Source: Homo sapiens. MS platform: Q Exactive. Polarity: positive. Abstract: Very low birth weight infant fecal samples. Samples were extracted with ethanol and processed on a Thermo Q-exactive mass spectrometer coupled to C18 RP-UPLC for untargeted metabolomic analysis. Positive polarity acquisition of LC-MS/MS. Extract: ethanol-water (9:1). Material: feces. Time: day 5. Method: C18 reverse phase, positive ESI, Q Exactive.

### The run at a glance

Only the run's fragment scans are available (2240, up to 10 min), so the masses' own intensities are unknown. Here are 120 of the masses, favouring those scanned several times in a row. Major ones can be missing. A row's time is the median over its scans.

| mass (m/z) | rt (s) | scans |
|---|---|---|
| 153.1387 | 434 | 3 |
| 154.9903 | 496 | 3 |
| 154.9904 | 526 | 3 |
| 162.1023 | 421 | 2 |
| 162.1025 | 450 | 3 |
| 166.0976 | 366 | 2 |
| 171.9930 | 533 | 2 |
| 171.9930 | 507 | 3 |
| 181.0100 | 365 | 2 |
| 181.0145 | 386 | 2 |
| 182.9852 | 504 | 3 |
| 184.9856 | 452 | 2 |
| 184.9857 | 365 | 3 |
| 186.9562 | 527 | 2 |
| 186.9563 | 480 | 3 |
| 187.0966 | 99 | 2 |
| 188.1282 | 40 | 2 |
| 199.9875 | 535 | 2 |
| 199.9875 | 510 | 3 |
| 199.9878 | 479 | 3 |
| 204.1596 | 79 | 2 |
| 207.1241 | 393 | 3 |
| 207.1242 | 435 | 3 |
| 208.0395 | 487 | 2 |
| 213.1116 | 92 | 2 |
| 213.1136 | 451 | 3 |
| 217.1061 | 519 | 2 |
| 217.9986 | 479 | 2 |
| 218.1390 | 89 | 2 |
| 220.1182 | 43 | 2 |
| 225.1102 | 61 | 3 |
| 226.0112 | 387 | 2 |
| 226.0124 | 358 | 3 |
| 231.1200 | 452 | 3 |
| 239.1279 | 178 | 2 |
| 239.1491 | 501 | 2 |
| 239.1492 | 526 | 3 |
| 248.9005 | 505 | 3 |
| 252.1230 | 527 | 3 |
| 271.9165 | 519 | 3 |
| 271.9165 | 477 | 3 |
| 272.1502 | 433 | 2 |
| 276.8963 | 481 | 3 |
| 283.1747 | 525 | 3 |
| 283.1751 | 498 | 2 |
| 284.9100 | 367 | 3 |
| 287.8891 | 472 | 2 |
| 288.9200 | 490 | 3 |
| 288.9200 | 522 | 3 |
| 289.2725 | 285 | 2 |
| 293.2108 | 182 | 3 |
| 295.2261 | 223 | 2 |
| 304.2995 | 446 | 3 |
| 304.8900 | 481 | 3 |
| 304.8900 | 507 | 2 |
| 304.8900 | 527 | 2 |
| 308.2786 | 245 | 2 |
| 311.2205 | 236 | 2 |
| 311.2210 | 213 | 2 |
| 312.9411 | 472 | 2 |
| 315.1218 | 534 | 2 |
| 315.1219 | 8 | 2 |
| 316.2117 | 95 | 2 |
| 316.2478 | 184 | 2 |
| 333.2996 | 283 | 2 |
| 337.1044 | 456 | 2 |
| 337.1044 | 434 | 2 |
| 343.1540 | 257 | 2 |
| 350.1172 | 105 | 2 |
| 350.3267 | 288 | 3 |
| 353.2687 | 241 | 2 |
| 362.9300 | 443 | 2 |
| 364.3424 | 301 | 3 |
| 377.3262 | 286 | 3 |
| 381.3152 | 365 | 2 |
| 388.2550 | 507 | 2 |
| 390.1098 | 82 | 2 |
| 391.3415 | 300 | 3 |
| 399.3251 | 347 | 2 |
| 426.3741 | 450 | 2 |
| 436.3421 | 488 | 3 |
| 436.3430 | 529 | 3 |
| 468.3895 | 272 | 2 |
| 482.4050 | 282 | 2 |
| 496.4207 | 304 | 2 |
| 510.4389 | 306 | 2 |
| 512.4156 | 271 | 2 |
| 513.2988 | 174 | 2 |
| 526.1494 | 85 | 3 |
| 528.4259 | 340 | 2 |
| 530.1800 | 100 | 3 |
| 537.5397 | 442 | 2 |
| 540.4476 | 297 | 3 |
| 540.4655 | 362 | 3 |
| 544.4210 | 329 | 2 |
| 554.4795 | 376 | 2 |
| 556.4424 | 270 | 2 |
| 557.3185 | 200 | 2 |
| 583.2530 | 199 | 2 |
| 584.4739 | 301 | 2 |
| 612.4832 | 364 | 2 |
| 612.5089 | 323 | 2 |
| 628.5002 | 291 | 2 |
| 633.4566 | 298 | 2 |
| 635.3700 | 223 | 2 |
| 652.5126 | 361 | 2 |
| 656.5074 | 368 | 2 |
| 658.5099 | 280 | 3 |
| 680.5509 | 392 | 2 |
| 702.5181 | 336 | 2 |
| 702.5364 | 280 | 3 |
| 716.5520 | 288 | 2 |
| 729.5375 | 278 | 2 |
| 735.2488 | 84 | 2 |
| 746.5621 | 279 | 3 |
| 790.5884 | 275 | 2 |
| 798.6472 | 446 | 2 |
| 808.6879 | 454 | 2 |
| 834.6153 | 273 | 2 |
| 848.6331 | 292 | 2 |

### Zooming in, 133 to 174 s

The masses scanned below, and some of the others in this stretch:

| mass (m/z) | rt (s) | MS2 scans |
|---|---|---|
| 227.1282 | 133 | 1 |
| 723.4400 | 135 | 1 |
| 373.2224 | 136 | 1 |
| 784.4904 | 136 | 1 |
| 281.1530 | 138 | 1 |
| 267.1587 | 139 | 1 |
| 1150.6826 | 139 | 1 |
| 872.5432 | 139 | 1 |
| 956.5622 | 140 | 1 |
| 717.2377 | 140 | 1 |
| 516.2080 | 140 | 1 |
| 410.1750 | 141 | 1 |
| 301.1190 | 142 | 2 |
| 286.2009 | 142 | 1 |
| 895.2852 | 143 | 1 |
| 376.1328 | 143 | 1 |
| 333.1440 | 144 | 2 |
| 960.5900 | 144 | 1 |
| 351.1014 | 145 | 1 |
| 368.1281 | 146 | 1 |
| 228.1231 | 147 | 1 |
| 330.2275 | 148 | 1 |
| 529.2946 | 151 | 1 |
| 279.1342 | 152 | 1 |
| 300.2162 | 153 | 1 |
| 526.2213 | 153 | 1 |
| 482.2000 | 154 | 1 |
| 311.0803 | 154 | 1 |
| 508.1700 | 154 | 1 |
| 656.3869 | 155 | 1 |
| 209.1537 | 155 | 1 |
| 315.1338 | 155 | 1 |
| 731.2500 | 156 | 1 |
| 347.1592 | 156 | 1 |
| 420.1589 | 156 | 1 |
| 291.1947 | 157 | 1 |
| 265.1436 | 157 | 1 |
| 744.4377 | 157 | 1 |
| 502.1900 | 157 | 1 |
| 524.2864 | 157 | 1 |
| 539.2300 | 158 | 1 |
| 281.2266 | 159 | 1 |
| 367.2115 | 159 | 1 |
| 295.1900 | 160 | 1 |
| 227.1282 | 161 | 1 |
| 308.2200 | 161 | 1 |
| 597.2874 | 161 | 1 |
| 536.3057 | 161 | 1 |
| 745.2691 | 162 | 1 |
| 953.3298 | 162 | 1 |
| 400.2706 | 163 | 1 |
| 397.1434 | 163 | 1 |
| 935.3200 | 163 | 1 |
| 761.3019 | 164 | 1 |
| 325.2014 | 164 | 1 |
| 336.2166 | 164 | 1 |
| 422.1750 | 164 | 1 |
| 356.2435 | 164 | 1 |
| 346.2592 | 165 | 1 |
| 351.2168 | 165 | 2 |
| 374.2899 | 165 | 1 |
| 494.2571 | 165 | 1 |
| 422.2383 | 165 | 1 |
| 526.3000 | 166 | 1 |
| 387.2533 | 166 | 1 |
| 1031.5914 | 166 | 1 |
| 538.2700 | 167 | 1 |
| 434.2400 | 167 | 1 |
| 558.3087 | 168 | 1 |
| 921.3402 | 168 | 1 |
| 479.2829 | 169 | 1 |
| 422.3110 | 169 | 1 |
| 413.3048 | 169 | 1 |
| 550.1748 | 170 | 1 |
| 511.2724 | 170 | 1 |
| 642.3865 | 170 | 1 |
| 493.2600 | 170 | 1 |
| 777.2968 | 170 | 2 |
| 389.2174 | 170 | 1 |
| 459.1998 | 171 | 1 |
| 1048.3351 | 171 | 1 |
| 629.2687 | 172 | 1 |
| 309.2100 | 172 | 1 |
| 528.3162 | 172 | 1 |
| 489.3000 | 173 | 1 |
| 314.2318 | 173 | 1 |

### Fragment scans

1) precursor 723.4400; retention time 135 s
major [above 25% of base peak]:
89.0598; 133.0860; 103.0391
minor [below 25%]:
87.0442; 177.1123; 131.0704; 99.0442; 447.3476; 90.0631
C32H66O17, seen as [M+H]+; assigned to HO-PEG16-OH, OCCOCCOCCOCCOCCOCCOCCOCCOCCOCCOCCOCCOCCOCCOCCOCCO. Likely class: Organooxygen compounds.
Possible structures for C32H66O17 [M+H]+ (probability): HO-PEG16-OH, OCCOCCOCCOCCOCCOCCOCCOCCOCCOCCOCCOCCOCCOCCOCCOCCO (0.93) | none of these (0.07)
Fragment ions: m/z 87.0442 C4H7O2+ | m/z 89.0598 C4H9O2+ from *CCOCCO | m/z 99.0442 C5H7O2+ | m/z 103.0391 C4H7O3+ | m/z 131.0704 C6H11O3+ | m/z 133.0860 C6H13O3+ from *CCOCCOCCO | m/z 177.1123 C8H17O4+ from *CCOCCOCCOCCO

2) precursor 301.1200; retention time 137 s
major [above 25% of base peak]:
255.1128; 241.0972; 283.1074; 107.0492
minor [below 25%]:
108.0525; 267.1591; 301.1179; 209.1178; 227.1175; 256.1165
Best ion formula, uncertain: C16H17N2O4+. A better scan would help confirm this.
Fragment ions: m/z 107.0492 C7H7O+ | m/z 227.1175 C14H15N2O+ | m/z 241.0972 C14H13N2O2+ | m/z 255.1128 C15H15N2O2+ | m/z 283.1074 C16H15N2O3+ | m/z 301.1179 C16H17N2O4+ (precursor)

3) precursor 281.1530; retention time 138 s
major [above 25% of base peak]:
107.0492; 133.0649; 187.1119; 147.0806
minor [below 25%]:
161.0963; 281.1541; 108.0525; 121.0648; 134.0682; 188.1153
The ion is C19H21O2+.
Fragment ions: m/z 107.0492 C7H7O+ | m/z 121.0648 C8H9O+ | m/z 133.0649 C9H9O+ | m/z 147.0806 C10H11O+ | m/z 161.0963 C11H13O+ | m/z 187.1119 C13H15O+ | m/z 281.1541 C19H21O2+ (precursor)

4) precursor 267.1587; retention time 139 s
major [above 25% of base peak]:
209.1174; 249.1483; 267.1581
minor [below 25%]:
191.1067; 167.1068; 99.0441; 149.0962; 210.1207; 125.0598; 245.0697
The ion is C15H23O4+.
Fragment ions: m/z 99.0441 C5H7O2+ | m/z 125.0598 C7H9O2+ | m/z 149.0962 C10H13O+ | m/z 167.1068 C10H15O2+ | m/z 191.1067 C12H15O2+ | m/z 209.1174 C12H17O3+ | m/z 249.1483 C15H21O3+ | m/z 267.1581 C15H23O4+ (precursor)

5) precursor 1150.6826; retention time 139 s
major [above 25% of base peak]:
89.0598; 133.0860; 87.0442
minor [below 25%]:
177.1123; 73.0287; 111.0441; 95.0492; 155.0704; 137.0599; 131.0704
Small ions: 155.0704 C8H11O3+, 133.0860 C6H13O3+, 111.0441 C6H7O2+, 95.0492 C6H7O+, 89.0598 C4H9O2+, 87.0442 C4H7O2+, 73.0287 C3H5O2+. Possible markers: 133.0860 (polyethylene glycol unit), 89.0598 (polyethylene glycol unit).

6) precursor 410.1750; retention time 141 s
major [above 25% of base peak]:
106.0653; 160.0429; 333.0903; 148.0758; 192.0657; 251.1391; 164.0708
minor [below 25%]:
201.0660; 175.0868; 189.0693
Formula candidates: C19H28N3O5S+ 0.72. The first would be C19H27N3O5S as [M+H]+. Under C19H28N3O5S+: fragment formulas: 333.0903 C16H17N2O4S+, 251.1391 C13H19N2O3+, 201.0660 C11H9N2O2+, 192.0657 C10H10NO3+, 175.0868 C10H11N2O+, 164.0708 C9H10NO2+, 160.0429 C6H10NO2S+, 148.0758 C9H10NO+, 106.0653 C7H8N+.

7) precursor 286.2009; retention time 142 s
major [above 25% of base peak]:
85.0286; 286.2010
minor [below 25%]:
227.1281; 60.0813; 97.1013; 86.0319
The ion is C15H28NO4+. Likely class: Fatty Acyls.
Fragment ions: m/z 60.0813 C3H10N+ | m/z 85.0286 C4H5O2+ | m/z 97.1013 C7H13+ | m/z 227.1281 C12H19O4+ | m/z 286.2010 C15H28NO4+ (precursor)

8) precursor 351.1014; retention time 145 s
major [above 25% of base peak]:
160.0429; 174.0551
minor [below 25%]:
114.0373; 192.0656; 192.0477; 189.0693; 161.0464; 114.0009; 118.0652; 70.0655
Likely formula C16H18N2O5S ([M+H]+, ion C16H19N2O5S+).
Possible structures for C16H18N2O5S [M+H]+ (probability): CC1(C)SC2C(NC(=O)C(O)c3ccccc3)C(=O)N2C1C(=O)O (0.45) | CC1CSC2C(NC(=O)C(O)c3ccccc3)C(=O)N2C1C(=O)O (0.05) | none of these (0.50)
Fragment ions: m/z 70.0655 C4H8N+ | m/z 114.0009 C4H4NOS+ | m/z 114.0373 C5H8NS+ | m/z 118.0652 C8H8N+ | m/z 160.0429 C6H10NO2S+ | m/z 174.0551 C10H8NO2+ | m/z 192.0477 C10H10NOS+ | m/z 192.0656 C10H10NO3+

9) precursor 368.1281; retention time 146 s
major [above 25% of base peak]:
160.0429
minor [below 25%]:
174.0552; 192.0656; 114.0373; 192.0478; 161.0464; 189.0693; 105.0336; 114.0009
Appears at about the same time as scan 8, and together they fit one molecule, C16H18N2O5S, as [M+H]+ there and [M+NH4]+ here. So this ion is probably C16H22N3O5S+.
Possible structures (probability): CC1(C)SC2C(NC(=O)C(O)c3ccccc3)C(=O)N2C1C(=O)O as [M+NH4]+ (0.45) | CC1(C(=O)O)CSC2C(NC(=O)C(O)c3ccccc3)C(=O)N2C1 as [M+NH4]+ (0.06) | CC1CSC2C(NC(=O)C(O)c3ccccc3)C(=O)N2C1C(=O)O as [M+NH4]+ (0.04) | CC1(C)SC(C(NC(=O)C(N)c2ccccc2)C(=O)O)NC1C(=O)O as [M+H]+ (0.03) | none of these (0.42)
Fragment ions: m/z 114.0373 C5H8NS+ | m/z 160.0429 C6H10NO2S+ | m/z 174.0552 C10H8NO2+ | m/z 192.0478 C10H10NOS+ | m/z 192.0656 C10H10NO3+

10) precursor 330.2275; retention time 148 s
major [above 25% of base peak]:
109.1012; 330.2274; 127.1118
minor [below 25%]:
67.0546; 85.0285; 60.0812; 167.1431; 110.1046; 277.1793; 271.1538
Likely formula C17H31NO5 ([M+H]+, ion C17H32NO5+).
Fragment ions: m/z 60.0812 C3H10N+ | m/z 67.0546 C5H7+ | m/z 85.0285 C4H5O2+ | m/z 109.1012 C8H13+ | m/z 127.1118 C8H15O+ | m/z 167.1431 C11H19O+ | m/z 271.1538 C14H23O5+ | m/z 277.1793 C17H25O3+ | m/z 330.2274 C17H32NO5+ (precursor)

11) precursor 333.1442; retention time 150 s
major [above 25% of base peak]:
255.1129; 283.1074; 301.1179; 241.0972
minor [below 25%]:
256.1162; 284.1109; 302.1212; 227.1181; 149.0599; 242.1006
Likely formula C17H20N2O5 ([M+H]+, ion C17H21N2O5+).
Fragment ions: m/z 149.0599 C9H9O2+ | m/z 227.1181 C14H15N2O+ | m/z 241.0972 C14H13N2O2+ | m/z 255.1129 C15H15N2O2+ | m/z 283.1074 C16H15N2O3+ | m/z 301.1179 C16H17N2O4+

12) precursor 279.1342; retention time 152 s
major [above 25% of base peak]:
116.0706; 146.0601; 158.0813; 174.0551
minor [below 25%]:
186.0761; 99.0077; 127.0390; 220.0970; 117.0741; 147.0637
Level 3: related to the [M+H]+ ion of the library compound, CC(=O)NC(CC(=O)c1ccccc1N)C(=O)O, with +C2H4 (+28.0313 Da). So [M+H]+ of C14H18N2O4. The link is tentative.
Fragment ions: m/z 99.0077 C4H3O3+ | m/z 116.0706 C5H10NO2+ | m/z 127.0390 C6H7O3+ | m/z 146.0601 C9H8NO+ | m/z 158.0813 C7H12NO3+ | m/z 174.0551 C10H8NO2+ | m/z 186.0761 C8H12NO4+ | m/z 220.0970 C12H14NO3+

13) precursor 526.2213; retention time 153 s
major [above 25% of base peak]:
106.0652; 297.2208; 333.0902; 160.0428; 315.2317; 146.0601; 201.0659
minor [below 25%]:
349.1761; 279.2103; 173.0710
Small ions: 106.0652 C7H8N+. Formula candidates: C24H36N3O8S+ 0.09.

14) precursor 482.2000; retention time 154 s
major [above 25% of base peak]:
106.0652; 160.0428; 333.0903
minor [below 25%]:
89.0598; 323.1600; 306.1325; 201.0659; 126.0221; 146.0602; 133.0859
Small ions: 133.0859 C6H13O3+, 106.0652 C7H8N+, 89.0598 C4H9O2+. Possible markers: 89.0598 (polyethylene glycol unit).

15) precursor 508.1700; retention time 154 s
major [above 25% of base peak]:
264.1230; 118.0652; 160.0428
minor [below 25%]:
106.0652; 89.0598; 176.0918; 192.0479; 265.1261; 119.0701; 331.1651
Small ions: 118.0652 C8H8N+, 106.0652 C7H8N+, 89.0598 C4H9O2+. Possible markers: 89.0598 (polyethylene glycol unit). Formula candidates: C17H34NO14S+ 0.09.

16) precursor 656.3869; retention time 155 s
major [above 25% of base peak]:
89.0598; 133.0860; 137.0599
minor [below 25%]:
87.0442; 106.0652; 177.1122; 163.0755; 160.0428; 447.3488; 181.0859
Likely formula C30H54O14 ([M+NH4]+, ion C30H58NO14+). Likely class: Phenol ethers.
Fragment ions: m/z 87.0442 C4H7O2+ | m/z 89.0598 C4H9O2+ | m/z 133.0860 C6H13O3+ | m/z 137.0599 C8H9O2+ | m/z 163.0755 C10H11O2+ | m/z 177.1122 C8H17O4+ | m/z 181.0859 C10H13O3+ | m/z 447.3488 C28H47O4+

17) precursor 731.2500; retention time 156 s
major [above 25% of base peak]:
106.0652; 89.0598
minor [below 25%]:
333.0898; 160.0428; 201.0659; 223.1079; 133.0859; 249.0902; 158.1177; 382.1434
The ion is C33H43N6O9S2+. Likely class: Carboxylic acids and derivatives.
Fragment ions: m/z 106.0652 C7H8N+ | m/z 158.1177 C8H16NO2+ | m/z 160.0428 C6H10NO2S+ | m/z 223.1079 C11H15N2O3+

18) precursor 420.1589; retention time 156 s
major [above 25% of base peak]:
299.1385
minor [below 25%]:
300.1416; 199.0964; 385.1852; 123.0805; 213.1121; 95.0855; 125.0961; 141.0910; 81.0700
Likely formula C20H25N3O5S ([M+H]+, ion C20H26N3O5S+). Likely class: Diazinanes.
Possible structures for C20H25N3O5S [M+H]+ (probability): Cc1ccc(O)c(OCC(=O)Nc2ccc(N3CCN(S(C)(=O)=O)CC3)cc2)c1 (in silico) (0.11) | COc1ccc(OCC(=O)Nc2ccc(N3CCN(S(C)(=O)=O)CC3)cc2)cc1 (0.05) | CS(=O)(=O)N1CCN(c2ccc(NC(=O)COc3cccc(CO)c3)cc2)CC1 (in silico) (0.05) | none of these (0.79)
Fragment ions: m/z 81.0700 C6H9+ | m/z 95.0855 C7H11+ | m/z 123.0805 C8H11O+ | m/z 125.0961 C8H13O+ | m/z 141.0910 C8H13O2+ | m/z 199.0964 C10H15O4+ | m/z 213.1121 C11H17O4+ | m/z 299.1385 C17H19N2O3+

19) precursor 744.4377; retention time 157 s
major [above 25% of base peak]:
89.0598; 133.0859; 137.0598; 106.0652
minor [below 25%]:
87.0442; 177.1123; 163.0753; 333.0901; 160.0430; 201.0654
Small ions: 133.0859 C6H13O3+, 106.0652 C7H8N+, 89.0598 C4H9O2+, 87.0442 C4H7O2+. Possible markers: 133.0859 (polyethylene glycol unit), 89.0598 (polyethylene glycol unit).

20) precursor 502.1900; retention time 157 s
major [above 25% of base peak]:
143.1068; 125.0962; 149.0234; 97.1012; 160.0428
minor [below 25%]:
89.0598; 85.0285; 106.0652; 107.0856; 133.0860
Formula candidates: C26H32NO7S+ 0.64. The first would be C26H31NO7S as [M+H]+. Under C26H32NO7S+: assigned ions: 160.0428 C6H10NO2S+, 149.0234 C8H5O3+, 143.1068 C8H15O2+, 125.0962 C8H13O+, 107.0856 C8H11+, 106.0652 C7H8N+, 97.1012 C7H13+, 85.0285 C4H5O2+.

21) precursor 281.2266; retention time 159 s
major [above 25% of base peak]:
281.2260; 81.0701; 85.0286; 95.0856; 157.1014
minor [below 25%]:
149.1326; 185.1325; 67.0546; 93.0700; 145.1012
The ion is C21H29+.
Fragment ions: m/z 67.0546 C5H7+ | m/z 81.0701 C6H9+ | m/z 93.0700 C7H9+ | m/z 95.0856 C7H11+ | m/z 145.1012 C11H13+ | m/z 149.1326 C11H17+ | m/z 157.1014 C12H13+ | m/z 185.1325 C14H17+ | m/z 281.2260 C21H29+ (precursor)

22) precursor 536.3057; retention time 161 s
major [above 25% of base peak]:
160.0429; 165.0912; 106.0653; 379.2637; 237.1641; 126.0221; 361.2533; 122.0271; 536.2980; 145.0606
Small ions: 145.0606 C5H9N2O3+, 106.0653 C7H8N+. Formula candidates: C29H46NO6S+ 0.30.

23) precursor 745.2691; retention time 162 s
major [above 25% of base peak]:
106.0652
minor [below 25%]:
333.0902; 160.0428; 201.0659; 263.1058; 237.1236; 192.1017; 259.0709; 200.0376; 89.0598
Small ions: 106.0652 C7H8N+, 89.0598 C4H9O2+.

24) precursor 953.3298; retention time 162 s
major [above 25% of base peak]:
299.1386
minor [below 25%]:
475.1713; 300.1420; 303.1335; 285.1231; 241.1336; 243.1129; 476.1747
Best ion formula, uncertain: C45H53N4O19+.
Fragment ions: m/z 241.1336 C15H17N2O+ | m/z 243.1129 C14H15N2O2+ | m/z 285.1231 C16H17N2O3+ | m/z 299.1386 C17H19N2O3+ | m/z 303.1335 C16H19N2O4+

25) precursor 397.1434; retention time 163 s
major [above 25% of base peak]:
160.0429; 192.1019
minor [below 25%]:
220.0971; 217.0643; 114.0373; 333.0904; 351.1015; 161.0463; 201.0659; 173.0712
Formula candidates: C18H25N2O6S+ 0.44.

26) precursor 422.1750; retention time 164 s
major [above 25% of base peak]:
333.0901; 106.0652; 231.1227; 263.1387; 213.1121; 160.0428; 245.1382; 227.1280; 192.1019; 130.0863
Small ions: 130.0863 C6H12NO2+, 106.0652 C7H8N+. Formula candidates: C20H28N3O5S+ 0.45.

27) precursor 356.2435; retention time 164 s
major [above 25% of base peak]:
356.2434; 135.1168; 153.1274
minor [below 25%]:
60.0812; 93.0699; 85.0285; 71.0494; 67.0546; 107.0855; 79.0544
Level 3: CAR 12:2;O | C19H33NO5 | [M+H]+.
Fragment ions: m/z 60.0812 C3H10N+ | m/z 67.0546 C5H7+ | m/z 71.0494 C4H7O+ | m/z 79.0544 C6H7+ | m/z 85.0285 C4H5O2+ | m/z 93.0699 C7H9+ | m/z 107.0855 C8H11+ | m/z 135.1168 C10H15+ | m/z 153.1274 C10H17O+ | m/z 356.2434 C19H34NO5+ (precursor)

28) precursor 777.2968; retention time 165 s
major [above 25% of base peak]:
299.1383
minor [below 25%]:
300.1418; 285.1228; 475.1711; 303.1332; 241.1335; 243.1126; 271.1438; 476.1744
Likely formula C39H44N4O13 ([M+H]+, ion C39H45N4O13+). Likely class: Tetrapyrroles and derivatives.
Fragment ions: m/z 241.1335 C15H17N2O+ | m/z 243.1126 C14H15N2O2+ | m/z 285.1228 C16H17N2O3+ | m/z 299.1383 C17H19N2O3+ | m/z 303.1332 C16H19N2O4+ | m/z 475.1711 C23H27N2O9+

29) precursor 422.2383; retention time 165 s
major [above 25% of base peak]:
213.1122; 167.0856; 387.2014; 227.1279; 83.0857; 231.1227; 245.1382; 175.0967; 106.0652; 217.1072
The ion is C19H36NO9+.
Fragment ions: m/z 83.0857 C6H11+ | m/z 167.0856 C13H11+ | m/z 175.0967 C8H15O4+ | m/z 213.1122 C11H17O4+ | m/z 217.1072 C10H17O5+ | m/z 227.1279 C12H19O4+ | m/z 231.1227 C11H19O5+ | m/z 245.1382 C12H21O5+ | m/z 387.2014 C19H31O8+

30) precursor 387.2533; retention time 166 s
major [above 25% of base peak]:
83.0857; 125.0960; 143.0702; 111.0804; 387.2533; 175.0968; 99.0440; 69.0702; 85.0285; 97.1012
Best ion formula, uncertain: C24H35O4+.
Fragment ions: m/z 69.0702 C5H9+ | m/z 83.0857 C6H11+ | m/z 85.0285 C4H5O2+ | m/z 97.1012 C7H13+ | m/z 99.0440 C5H7O2+ | m/z 111.0804 C7H11O+ | m/z 125.0960 C8H13O+ | m/z 143.0702 C7H11O3+ | m/z 175.0968 C8H15O4+ | m/z 387.2533 C24H35O4+ (precursor)

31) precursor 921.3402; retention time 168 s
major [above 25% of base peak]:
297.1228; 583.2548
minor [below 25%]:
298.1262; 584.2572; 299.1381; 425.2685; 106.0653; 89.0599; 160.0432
Small ions: 106.0653 C7H8N+, 89.0599 C4H9O2+.

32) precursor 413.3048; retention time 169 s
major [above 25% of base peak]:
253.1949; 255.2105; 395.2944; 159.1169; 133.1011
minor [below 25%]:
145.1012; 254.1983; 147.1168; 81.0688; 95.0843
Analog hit: diosgenin | CC1CCC2(OC1)OC1CC3C4CC=C5CC(O)CCC5(C)C4CCC3(C)C1C2C | [M+H-H2O]+ | delta +15.9949 | +O. That gives C27H41O3+. Treat the relationship as a lead only.
Fragment ions: m/z 133.1011 C10H13+ | m/z 145.1012 C11H13+ | m/z 147.1168 C11H15+ | m/z 159.1169 C12H15+ | m/z 253.1949 C19H25+ | m/z 395.2944 C27H39O2+

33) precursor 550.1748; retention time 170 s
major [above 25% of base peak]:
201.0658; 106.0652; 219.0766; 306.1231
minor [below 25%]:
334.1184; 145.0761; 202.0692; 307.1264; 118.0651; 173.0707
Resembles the [M+H]+ spectrum of Apalcillin (CC1(C)SC2C(NC(=O)C(NC(=O)c3cnc4cccnc4c3O)c3ccccc3)C(=O)N2C1C(=O)O, m/z 522.1442); the precursor differs by +C2H4. Likely C27H27N5O6S, observed as [M+H]+. The formula is firmer than the structure.
Fragment ions: m/z 106.0652 C7H8N+ | m/z 118.0651 C8H8N+ | m/z 173.0707 C10H9N2O+ | m/z 219.0766 C11H11N2O3+

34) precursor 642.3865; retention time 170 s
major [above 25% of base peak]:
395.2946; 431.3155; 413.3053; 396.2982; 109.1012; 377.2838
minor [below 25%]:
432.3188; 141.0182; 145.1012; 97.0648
Small ions: 145.1012 C11H13+, 109.1012 C8H13+, 97.0648 C6H9O+.

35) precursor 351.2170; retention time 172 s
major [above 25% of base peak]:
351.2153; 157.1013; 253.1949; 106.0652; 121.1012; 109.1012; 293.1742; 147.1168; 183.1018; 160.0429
Likely formula C20H30O5 ([M+H]+, ion C20H31O5+).
Fragment ions: m/z 109.1012 C8H13+ | m/z 121.1012 C9H13+ | m/z 147.1168 C11H15+ | m/z 157.1013 C12H13+ | m/z 183.1018 C10H15O3+ | m/z 253.1949 C19H25+ | m/z 293.1742 C17H25O4+ | m/z 351.2153 C20H31O5+ (precursor)

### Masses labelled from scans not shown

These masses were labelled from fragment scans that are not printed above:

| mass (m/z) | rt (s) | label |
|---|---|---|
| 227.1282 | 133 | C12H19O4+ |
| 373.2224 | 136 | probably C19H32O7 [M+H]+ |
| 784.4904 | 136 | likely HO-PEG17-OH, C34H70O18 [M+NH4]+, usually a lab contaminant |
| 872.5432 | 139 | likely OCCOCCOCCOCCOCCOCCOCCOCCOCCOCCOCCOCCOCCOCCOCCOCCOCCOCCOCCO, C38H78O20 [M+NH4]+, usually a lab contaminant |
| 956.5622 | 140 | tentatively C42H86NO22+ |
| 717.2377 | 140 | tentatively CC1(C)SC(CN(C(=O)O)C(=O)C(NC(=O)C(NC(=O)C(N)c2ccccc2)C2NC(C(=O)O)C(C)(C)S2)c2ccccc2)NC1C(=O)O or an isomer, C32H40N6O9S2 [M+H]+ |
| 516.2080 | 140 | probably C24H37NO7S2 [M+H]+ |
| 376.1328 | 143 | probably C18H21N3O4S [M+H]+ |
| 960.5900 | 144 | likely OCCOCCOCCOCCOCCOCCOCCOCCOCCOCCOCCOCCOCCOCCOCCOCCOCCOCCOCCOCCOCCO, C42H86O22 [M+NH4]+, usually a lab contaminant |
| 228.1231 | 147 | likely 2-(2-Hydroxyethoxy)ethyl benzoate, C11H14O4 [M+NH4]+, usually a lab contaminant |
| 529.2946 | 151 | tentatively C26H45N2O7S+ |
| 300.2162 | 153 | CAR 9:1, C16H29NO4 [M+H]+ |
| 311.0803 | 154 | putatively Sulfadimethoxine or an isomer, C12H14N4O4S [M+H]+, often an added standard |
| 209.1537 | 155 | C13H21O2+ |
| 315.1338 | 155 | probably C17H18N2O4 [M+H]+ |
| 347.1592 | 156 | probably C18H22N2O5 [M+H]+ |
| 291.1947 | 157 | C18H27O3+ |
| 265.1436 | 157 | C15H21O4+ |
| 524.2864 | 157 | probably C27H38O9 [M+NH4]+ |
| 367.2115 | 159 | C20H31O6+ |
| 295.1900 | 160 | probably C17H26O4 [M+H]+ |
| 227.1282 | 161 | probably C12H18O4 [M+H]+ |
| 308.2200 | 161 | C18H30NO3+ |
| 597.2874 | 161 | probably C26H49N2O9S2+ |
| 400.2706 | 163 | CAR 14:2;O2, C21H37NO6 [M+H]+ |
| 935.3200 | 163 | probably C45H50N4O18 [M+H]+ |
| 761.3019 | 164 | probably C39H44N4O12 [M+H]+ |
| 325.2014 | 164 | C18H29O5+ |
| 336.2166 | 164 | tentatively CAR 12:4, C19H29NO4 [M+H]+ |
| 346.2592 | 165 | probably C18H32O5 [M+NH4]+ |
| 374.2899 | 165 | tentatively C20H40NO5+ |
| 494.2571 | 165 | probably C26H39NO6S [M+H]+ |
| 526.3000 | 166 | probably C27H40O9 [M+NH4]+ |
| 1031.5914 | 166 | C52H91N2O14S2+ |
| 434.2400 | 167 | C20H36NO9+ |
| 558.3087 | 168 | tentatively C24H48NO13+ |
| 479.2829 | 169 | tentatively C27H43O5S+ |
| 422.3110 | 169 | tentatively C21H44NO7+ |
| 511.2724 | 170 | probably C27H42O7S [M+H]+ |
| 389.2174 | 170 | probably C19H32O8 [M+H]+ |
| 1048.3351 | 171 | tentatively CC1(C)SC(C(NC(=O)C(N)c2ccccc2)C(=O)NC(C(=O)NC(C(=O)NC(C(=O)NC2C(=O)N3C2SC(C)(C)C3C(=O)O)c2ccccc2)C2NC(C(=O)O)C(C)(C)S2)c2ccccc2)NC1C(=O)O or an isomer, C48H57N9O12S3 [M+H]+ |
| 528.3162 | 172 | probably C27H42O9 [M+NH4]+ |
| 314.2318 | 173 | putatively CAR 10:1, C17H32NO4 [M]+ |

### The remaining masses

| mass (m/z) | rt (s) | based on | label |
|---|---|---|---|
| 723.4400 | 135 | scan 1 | HO-PEG16-OH, C32H66O17 [M+H]+, usually a lab contaminant |
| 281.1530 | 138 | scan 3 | C19H21O2+ |
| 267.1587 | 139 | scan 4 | C15H23O4+ |
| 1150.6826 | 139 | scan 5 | unlabelled |
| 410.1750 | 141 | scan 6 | unlabelled |
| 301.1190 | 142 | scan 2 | tentatively C16H17N2O4+ |
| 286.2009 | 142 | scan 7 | C15H28NO4+ |
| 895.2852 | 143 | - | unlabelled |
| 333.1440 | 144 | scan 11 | probably C17H20N2O5 [M+H]+ |
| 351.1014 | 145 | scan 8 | probably C16H18N2O5S [M+H]+ |
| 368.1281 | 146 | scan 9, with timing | probably [M+NH4]+ of the molecule that gives 351.1014 (C16H18N2O5S) |
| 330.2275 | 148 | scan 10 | probably C17H31NO5 [M+H]+ |
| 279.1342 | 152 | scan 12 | probably C14H18N2O4 [M+H]+ |
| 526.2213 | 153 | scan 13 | unlabelled |
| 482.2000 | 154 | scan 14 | unlabelled |
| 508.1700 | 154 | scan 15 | unlabelled |
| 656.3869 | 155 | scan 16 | probably C30H54O14 [M+NH4]+ |
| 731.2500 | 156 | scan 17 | C33H43N6O9S2+ |
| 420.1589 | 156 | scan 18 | probably C20H25N3O5S [M+H]+ |
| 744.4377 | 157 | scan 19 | unlabelled |
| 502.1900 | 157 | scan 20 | unlabelled |
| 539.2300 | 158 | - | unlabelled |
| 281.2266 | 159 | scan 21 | C21H29+ |
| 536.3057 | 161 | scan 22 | unlabelled |
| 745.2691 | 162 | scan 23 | unlabelled |
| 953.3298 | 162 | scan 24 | tentatively C45H53N4O19+ |
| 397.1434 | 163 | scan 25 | unlabelled |
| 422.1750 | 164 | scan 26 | unlabelled |
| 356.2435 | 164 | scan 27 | CAR 12:2;O, C19H33NO5 [M+H]+ |
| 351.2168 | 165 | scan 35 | probably C20H30O5 [M+H]+ |
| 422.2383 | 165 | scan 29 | C19H36NO9+ |
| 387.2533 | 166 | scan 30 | tentatively C24H35O4+ |
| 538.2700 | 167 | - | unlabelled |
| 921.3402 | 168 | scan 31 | unlabelled |
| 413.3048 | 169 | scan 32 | C27H41O3+ |
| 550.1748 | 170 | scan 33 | probably C27H27N5O6S [M+H]+ |
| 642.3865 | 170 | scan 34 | unlabelled |
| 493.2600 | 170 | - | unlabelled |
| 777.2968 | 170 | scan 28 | probably C39H44N4O13 [M+H]+ |
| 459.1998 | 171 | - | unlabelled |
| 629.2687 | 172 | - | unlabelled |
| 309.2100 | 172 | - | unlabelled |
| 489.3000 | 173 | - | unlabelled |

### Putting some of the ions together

- At 145 s, 2 masses probably come from one molecule, C16H18N2O5S: 351.1014 [M+H]+ and 368.1281 [M+NH4]+.